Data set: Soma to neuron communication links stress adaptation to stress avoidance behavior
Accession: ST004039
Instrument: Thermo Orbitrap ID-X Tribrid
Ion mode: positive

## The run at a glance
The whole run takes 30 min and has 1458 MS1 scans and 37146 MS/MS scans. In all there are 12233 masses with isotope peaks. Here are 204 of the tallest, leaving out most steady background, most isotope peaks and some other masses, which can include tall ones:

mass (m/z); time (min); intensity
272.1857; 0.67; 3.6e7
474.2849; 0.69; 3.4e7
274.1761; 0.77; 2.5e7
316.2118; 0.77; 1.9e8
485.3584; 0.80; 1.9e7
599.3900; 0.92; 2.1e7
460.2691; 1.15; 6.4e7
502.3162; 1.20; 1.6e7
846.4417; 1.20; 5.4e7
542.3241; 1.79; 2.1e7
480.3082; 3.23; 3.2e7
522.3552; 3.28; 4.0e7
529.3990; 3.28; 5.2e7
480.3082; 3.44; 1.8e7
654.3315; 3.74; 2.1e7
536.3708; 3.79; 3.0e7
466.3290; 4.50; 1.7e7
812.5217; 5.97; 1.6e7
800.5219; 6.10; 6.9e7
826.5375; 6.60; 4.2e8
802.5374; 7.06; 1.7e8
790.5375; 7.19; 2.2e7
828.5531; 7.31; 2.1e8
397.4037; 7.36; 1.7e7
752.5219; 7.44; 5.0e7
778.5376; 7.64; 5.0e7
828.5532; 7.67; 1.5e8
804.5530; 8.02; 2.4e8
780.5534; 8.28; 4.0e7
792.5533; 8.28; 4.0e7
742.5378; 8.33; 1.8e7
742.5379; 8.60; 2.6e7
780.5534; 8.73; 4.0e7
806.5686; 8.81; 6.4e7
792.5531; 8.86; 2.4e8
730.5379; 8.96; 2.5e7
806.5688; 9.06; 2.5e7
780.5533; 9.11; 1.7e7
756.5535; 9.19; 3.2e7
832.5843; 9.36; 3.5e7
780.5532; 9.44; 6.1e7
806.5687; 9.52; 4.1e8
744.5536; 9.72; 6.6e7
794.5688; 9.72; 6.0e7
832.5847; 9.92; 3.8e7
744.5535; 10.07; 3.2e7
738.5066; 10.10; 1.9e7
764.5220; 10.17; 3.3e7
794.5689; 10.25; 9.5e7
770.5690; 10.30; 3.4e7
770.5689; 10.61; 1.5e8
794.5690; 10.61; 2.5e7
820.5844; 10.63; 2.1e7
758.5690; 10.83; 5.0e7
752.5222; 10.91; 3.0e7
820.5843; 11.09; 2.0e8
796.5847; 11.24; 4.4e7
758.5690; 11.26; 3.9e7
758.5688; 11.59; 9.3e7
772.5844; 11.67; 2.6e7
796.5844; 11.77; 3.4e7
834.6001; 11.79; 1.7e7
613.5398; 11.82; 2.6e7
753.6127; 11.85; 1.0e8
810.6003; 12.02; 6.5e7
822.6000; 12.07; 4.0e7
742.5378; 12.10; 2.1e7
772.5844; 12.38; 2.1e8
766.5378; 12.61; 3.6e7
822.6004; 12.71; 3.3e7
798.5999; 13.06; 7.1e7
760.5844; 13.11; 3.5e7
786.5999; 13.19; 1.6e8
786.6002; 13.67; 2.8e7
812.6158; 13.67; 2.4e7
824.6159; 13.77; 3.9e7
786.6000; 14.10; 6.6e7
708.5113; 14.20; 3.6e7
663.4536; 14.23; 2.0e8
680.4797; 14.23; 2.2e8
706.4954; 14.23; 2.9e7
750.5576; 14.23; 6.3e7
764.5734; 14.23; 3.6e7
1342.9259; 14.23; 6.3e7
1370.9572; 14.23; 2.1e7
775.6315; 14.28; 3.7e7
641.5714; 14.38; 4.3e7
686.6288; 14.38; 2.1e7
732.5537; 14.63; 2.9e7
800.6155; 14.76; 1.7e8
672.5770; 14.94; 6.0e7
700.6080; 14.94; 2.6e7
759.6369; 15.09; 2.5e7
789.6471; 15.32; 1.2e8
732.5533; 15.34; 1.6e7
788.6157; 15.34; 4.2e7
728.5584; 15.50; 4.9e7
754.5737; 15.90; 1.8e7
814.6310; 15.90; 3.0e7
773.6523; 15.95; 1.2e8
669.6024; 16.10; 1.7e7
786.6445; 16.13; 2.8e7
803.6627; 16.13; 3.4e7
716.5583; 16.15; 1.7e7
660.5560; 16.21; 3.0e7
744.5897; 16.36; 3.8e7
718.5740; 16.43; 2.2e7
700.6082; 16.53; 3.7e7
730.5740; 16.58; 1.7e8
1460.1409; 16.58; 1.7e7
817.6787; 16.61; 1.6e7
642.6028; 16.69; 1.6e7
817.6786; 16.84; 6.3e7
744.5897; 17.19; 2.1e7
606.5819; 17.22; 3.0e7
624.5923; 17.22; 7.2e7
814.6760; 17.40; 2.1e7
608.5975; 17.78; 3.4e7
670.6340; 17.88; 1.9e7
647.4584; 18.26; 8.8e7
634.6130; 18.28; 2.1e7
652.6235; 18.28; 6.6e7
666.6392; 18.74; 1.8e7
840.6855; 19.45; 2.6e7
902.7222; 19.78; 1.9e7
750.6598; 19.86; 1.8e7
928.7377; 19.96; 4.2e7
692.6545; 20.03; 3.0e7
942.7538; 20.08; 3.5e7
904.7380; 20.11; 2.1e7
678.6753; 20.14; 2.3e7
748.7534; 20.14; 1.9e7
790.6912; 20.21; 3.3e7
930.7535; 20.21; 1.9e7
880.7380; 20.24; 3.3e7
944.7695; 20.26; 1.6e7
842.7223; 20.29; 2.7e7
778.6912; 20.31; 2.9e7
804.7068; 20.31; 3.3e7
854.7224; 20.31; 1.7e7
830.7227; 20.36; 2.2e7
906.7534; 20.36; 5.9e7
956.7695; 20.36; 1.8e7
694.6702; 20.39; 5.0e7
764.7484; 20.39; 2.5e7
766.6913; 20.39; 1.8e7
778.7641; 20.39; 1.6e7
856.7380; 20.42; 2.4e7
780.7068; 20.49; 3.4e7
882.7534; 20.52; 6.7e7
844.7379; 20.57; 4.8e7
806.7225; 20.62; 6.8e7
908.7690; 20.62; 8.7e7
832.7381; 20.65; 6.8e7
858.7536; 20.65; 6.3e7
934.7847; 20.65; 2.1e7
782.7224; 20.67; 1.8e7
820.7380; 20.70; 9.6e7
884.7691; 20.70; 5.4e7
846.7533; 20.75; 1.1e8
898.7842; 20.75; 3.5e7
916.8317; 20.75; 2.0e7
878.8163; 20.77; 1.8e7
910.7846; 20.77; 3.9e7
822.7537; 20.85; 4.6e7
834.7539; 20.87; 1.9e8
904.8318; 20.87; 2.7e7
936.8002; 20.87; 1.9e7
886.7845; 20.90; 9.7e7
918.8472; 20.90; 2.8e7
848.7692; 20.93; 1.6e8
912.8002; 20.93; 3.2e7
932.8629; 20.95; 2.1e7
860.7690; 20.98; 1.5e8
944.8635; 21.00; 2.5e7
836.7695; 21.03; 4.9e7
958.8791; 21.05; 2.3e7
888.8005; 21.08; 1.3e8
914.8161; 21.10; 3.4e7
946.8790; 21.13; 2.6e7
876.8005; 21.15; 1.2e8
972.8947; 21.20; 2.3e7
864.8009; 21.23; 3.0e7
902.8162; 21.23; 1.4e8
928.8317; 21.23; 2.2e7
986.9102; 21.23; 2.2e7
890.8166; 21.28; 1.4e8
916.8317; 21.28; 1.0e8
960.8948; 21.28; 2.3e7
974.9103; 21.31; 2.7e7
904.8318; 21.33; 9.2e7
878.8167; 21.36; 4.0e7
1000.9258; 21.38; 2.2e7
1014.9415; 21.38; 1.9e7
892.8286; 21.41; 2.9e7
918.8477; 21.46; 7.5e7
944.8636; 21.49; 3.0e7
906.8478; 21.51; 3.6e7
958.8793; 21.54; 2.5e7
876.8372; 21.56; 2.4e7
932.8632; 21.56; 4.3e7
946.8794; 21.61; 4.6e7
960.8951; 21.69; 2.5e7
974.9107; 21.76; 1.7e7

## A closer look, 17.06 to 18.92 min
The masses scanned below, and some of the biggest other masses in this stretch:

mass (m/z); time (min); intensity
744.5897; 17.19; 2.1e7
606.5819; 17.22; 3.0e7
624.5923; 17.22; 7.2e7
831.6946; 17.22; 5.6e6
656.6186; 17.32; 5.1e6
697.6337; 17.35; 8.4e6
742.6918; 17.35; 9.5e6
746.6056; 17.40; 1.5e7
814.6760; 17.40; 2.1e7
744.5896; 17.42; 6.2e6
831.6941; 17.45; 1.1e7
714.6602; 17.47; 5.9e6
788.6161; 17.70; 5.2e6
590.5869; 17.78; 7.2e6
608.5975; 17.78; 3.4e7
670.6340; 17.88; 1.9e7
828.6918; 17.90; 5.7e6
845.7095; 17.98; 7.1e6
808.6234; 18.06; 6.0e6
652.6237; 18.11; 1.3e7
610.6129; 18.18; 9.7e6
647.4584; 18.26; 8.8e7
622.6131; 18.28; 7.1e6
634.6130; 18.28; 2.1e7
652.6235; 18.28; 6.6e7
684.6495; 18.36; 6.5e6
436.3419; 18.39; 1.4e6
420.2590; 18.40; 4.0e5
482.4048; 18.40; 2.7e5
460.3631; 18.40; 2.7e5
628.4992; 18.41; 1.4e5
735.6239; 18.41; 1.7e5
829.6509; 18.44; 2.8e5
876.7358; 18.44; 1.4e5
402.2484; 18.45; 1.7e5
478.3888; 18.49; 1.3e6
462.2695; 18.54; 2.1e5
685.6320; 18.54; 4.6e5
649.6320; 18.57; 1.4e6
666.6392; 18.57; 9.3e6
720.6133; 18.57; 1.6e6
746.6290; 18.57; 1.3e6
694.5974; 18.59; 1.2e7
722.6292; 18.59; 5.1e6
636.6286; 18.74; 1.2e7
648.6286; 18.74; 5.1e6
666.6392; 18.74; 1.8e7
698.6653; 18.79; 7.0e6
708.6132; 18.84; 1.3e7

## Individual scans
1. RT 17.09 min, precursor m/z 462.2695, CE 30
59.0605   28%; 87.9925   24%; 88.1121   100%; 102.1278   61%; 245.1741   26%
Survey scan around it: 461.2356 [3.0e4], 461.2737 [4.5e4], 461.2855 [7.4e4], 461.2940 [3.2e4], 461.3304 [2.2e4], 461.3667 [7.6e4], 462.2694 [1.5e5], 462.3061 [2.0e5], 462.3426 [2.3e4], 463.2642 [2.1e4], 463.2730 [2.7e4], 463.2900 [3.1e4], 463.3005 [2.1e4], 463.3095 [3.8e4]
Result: Small ions: 102.1278 C6H16N+, 88.1121 C5H14N+, 59.0605 C2H7N2+. The spectrum may be mixed.

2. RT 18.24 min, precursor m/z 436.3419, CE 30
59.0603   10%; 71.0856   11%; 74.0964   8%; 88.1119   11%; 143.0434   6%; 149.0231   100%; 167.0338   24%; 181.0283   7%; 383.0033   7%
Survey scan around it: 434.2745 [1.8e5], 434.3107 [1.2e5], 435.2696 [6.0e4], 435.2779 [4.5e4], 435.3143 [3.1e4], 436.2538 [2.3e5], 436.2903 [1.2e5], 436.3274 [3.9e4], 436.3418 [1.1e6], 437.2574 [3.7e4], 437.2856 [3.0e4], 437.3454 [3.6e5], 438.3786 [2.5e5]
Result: Ion C26H46NO4+, likely [M+NH4]+ of C26H42O4; structure open. (p = 0.91). Class: Benzene and substituted derivatives.
Possible structures for C26H42O4 [M+NH4]+ (probability): Dinonyl phthalate, CCCCCCCCCOC(=O)c1ccccc1C(=O)OCCCCCCCCC, p=11%; Octyl decyl phthalate, CCCCCCCCCCOC(=O)c1ccccc1C(=O)OCCCCCCCC, p=5%; 1-O-heptyl 2-O-undecyl benzene-1,2-dicarboxylate, CCCCCCCCCCCOC(=O)c1ccccc1C(=O)OCCCCCCC, p=4%; bis(2-ethylheptyl) benzene-1,2-dicarboxylate, CCCCCC(CC)COC(=O)c1ccccc1C(=O)OCC(CC)CCCCC, p=3%; none of these, p=77%
Annotated peaks: 167.0338: C8H7O4+; 149.0231: C8H5O3+; 71.0856: C5H11+

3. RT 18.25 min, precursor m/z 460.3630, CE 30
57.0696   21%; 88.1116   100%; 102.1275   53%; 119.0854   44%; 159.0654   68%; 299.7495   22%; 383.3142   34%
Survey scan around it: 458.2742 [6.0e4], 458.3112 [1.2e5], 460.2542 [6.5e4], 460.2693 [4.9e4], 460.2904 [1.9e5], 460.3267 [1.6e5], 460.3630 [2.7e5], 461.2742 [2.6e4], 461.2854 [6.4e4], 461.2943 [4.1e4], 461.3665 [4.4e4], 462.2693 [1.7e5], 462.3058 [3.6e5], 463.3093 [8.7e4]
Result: Ion formula C25H50NO6+; adduct and structure open. (p = 0.96).
Annotated peaks: 383.3142: C23H43O4+; 159.0654: C7H11O4+; 119.0854: C9H11+; 57.0696: C4H9+

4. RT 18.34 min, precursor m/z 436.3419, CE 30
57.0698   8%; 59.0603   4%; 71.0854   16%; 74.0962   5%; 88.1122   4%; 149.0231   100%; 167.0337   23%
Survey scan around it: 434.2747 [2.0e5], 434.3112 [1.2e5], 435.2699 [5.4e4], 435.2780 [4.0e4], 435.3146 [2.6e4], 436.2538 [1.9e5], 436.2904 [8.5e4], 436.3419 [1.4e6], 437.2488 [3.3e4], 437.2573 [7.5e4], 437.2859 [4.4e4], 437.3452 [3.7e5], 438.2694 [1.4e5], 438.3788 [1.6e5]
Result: Ion C26H46NO4+, likely [M+NH4]+ of C26H42O4; structure open. (p = 0.97). Class: Benzene and substituted derivatives.
Annotated peaks: 167.0337: C8H7O4+; 149.0231: C8H5O3+; 71.0854: C5H11+; 57.0698: C4H9+

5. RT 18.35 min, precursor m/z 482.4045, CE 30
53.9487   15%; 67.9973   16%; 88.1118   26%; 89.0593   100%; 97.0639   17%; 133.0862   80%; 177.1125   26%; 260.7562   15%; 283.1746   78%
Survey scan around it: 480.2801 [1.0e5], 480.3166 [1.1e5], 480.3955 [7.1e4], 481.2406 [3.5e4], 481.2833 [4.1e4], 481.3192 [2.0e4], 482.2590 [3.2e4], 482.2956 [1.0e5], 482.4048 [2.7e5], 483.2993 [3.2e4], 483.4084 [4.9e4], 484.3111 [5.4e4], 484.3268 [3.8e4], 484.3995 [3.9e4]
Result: Ion formula C25H56NO7+; adduct and structure open. (p = 0.98). Class: Organooxygen compounds.
Annotated peaks: 283.1746: C12H27O7+; 97.0639: C6H9O+

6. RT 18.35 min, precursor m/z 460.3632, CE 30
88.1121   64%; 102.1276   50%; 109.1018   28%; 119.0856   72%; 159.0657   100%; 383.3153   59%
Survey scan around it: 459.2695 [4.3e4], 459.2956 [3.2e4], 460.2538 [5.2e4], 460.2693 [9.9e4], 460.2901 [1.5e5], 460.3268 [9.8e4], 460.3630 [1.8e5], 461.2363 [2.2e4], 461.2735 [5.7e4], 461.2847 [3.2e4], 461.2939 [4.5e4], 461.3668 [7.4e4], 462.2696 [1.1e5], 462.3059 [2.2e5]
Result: Ion formula C25H50NO6+; adduct and structure open. (p = 0.96).
Annotated peaks: 383.3153: C23H43O4+; 159.0657: C7H11O4+; 119.0856: C9H11+; 109.1018: C8H13+

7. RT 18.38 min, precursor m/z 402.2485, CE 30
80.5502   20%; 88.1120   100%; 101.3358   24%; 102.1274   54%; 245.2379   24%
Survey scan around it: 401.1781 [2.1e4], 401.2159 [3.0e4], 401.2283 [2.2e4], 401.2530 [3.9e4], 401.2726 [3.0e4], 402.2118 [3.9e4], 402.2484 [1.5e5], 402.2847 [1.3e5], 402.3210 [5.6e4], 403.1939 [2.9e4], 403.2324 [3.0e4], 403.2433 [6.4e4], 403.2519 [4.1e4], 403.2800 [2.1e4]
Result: Tentative composition C20H36NO7+. This ion alone may not settle the call. (p = 0.68) The spectrum may be mixed.
Annotated peaks: 102.1274: C6H16N+; 88.1120: C5H14N+

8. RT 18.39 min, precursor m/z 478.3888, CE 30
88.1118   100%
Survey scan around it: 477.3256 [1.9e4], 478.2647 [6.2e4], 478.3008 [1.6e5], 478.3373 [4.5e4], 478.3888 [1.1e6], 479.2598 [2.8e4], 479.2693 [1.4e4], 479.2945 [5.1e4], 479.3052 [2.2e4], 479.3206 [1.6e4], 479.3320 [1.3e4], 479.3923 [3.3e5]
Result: Ion formula C29H52NO4+; adduct and structure open. This scan alone may not settle the call. (p = 0.91).
Annotated peaks: 88.1118: C5H14N+

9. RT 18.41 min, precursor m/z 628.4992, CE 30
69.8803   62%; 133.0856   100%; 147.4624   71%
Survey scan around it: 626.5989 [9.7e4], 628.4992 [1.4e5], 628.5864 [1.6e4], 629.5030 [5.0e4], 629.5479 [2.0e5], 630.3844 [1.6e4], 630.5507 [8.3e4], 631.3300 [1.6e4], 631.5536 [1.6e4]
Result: Tentative composition C32H70NO10+. This scan alone may not settle the call. Much of the strong signal is not assigned to this ion.

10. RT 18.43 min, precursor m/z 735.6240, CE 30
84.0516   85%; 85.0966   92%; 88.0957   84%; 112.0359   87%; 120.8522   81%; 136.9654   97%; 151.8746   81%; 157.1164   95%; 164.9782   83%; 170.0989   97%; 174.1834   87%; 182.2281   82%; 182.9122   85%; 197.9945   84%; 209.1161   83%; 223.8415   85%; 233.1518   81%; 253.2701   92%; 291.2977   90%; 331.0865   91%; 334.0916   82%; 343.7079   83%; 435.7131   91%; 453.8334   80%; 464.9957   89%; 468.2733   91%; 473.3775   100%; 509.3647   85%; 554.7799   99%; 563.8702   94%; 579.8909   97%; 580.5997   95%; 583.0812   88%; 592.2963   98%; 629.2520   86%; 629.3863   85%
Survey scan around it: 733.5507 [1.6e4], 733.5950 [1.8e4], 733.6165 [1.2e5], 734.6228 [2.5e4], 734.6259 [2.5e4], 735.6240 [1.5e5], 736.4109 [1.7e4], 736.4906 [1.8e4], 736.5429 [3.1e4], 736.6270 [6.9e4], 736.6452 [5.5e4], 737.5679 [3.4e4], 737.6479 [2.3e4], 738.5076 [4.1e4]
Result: Tentative composition C44H83N2O6+. This ion alone may not settle the call. Much of the strong signal is not assigned to this ion.

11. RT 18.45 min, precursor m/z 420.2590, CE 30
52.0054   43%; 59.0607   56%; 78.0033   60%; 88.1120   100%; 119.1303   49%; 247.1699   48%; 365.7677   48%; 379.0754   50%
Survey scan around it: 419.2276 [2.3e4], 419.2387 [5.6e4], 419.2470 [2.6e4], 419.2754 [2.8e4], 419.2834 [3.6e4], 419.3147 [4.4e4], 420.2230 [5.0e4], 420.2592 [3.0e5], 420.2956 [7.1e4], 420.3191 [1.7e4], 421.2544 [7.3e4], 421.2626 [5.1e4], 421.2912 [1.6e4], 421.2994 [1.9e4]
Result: Tentative composition C20H38NO8+. This scan alone may not settle the call. Much of the strong signal is not assigned to this ion.

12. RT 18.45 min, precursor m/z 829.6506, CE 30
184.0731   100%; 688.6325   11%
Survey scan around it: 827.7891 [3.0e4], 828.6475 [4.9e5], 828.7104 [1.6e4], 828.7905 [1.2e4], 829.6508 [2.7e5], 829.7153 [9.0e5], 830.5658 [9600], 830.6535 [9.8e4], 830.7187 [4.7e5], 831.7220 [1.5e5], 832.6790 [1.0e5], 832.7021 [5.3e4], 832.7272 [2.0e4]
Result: Tentative composition C47H91NO8P+. What was isolated is the M+1 isotope of that ion. (p = 0.87) The spectrum may be mixed.

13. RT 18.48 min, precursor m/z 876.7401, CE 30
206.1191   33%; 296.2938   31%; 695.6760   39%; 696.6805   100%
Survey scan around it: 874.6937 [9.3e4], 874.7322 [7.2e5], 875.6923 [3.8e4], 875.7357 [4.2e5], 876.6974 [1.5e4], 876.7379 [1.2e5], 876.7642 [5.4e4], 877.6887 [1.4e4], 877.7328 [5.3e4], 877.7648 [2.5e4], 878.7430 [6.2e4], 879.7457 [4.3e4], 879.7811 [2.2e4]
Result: Tentative composition C50H100NO10+. What was isolated is the M+2 isotope of that ion.

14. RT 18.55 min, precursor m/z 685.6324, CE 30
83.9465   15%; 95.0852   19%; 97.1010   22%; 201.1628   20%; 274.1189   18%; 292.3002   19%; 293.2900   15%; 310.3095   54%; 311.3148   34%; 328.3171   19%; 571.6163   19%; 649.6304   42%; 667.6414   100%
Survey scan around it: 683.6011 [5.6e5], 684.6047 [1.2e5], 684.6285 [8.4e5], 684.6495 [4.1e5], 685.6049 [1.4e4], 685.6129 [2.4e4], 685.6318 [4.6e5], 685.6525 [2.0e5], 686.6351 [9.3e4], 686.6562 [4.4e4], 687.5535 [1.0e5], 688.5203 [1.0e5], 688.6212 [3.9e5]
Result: Small ions: 97.1010 C7H13+, 95.0852 C7H11+.

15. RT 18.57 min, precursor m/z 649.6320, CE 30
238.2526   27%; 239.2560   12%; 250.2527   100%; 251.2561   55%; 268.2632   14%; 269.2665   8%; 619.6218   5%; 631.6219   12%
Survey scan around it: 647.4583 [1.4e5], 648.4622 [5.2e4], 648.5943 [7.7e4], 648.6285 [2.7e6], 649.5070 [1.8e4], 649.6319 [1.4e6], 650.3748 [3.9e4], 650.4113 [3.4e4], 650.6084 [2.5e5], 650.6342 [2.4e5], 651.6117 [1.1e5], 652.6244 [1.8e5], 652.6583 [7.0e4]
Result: Lipid Cer 42:2;O2 (C42H81NO3, [M+H]+); chains and positions are not fixed. What was isolated is the M+1 isotope of that ion. (p = 0.92)

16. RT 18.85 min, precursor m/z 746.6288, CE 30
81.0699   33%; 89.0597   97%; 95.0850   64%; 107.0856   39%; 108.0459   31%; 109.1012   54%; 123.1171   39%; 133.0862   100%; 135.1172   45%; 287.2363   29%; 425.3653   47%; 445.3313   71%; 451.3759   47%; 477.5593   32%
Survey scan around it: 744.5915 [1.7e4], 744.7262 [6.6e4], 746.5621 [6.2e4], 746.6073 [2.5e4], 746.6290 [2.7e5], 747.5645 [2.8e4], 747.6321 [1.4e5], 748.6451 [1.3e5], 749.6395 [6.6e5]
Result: Tentative composition C46H84NO6+. (p = 0.74).
Annotated peaks: 445.3313: C28H45O4+; 425.3653: C29H47NO+•; 287.2363: C20H31O+; 135.1172: C10H15+; 123.1171: C9H15+; 109.1012: C8H13+; 107.0856: C8H11+; 95.0850: C7H11+; 81.0699: C6H9+

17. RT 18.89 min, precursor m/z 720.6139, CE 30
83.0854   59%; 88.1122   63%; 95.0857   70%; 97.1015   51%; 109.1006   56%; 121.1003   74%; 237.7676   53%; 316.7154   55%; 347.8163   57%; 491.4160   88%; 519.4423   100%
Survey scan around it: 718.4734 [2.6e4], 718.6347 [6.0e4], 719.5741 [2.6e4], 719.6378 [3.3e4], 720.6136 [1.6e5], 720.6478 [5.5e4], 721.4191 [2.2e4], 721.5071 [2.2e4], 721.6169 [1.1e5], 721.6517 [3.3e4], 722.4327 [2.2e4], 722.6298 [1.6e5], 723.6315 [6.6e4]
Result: Tentative composition C44H82NO6+. (p = 0.69).
Annotated peaks: 121.1003: C9H13+; 109.1006: C8H13+; 97.1015: C7H13+; 95.0857: C7H11+; 83.0854: C6H11+

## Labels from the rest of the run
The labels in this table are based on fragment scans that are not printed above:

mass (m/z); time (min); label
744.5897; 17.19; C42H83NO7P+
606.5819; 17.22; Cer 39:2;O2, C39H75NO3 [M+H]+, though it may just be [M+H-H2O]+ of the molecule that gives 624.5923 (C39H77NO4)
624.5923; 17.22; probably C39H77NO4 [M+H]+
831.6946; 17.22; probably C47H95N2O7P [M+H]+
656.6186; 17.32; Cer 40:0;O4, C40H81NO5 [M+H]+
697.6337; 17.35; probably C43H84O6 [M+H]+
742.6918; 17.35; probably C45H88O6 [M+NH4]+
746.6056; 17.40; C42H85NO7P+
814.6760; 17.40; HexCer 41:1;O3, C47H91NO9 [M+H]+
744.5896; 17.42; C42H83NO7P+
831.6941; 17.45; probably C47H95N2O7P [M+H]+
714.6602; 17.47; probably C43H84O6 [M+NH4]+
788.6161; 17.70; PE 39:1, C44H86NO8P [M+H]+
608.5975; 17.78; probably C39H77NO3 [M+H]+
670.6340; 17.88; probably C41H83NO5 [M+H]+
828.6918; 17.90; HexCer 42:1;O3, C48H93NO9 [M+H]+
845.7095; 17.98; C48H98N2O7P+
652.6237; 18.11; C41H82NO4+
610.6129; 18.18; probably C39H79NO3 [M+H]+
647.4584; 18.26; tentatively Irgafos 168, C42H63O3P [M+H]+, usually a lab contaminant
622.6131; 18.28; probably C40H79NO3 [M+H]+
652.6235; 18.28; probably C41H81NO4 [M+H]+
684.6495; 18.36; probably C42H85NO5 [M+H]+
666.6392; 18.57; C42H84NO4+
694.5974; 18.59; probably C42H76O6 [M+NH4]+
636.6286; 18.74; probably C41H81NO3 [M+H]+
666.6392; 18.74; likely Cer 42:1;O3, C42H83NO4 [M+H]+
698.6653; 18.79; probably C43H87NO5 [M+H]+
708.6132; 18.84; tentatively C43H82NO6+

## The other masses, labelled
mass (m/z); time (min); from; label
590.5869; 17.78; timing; probably [M+H-H2O]+ of the molecule that gives 608.5975 (C39H77NO3)
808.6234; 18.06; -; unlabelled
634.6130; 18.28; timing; probably [M+H-H2O]+ of the molecule that gives 652.6235 (C41H81NO4)
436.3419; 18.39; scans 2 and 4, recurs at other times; probably C26H42O4 [M+NH4]+ (perhaps background, or a peak's tail)
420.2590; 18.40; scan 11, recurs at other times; tentatively C20H38NO8+ (the spectrum may be mixed) (perhaps background, or a peak's tail)
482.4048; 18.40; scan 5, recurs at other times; C25H56NO7+ (perhaps background, or a peak's tail)
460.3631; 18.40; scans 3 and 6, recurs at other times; C25H50NO6+ (perhaps background, or a peak's tail)
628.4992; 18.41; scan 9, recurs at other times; tentatively C32H70NO10+ (the spectrum may be mixed) (perhaps background, or a peak's tail)
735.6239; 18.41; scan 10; tentatively C44H83N2O6+ (the spectrum may be mixed)
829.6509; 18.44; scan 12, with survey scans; probably an isotope peak of 828.6473
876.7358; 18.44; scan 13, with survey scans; probably an isotope peak of 874.7318
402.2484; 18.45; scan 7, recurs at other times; tentatively C20H36NO7+ (the spectrum may be mixed) (perhaps background, or a peak's tail)
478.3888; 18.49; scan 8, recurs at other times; probably C29H52NO4+ (perhaps background, or a peak's tail)
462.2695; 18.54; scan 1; unlabelled
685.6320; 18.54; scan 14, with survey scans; probably an isotope peak of 684.6287
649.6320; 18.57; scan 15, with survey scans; probably an isotope peak of 648.6286
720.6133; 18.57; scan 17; tentatively C44H82NO6+
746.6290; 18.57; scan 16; tentatively C46H84NO6+
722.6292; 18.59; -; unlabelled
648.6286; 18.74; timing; probably [M+H-H2O]+ of the molecule that gives 666.6392 (likely Cer 42:1;O3)

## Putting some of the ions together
- At 17.78 min, 2 masses probably come from one molecule, C39H77NO3: 608.5975 [M+H]+ and 590.5869 [M+H-H2O]+.
- At 18.28 min, 2 masses probably come from one molecule, C41H81NO4: 652.6235 [M+H]+ and 634.6130 [M+H-H2O]+.
- At 18.74 min, 2 masses probably come from one molecule, likely Cer 42:1;O3 (C42H83NO4): 666.6392 [M+H]+ and 648.6286 [M+H-H2O]+.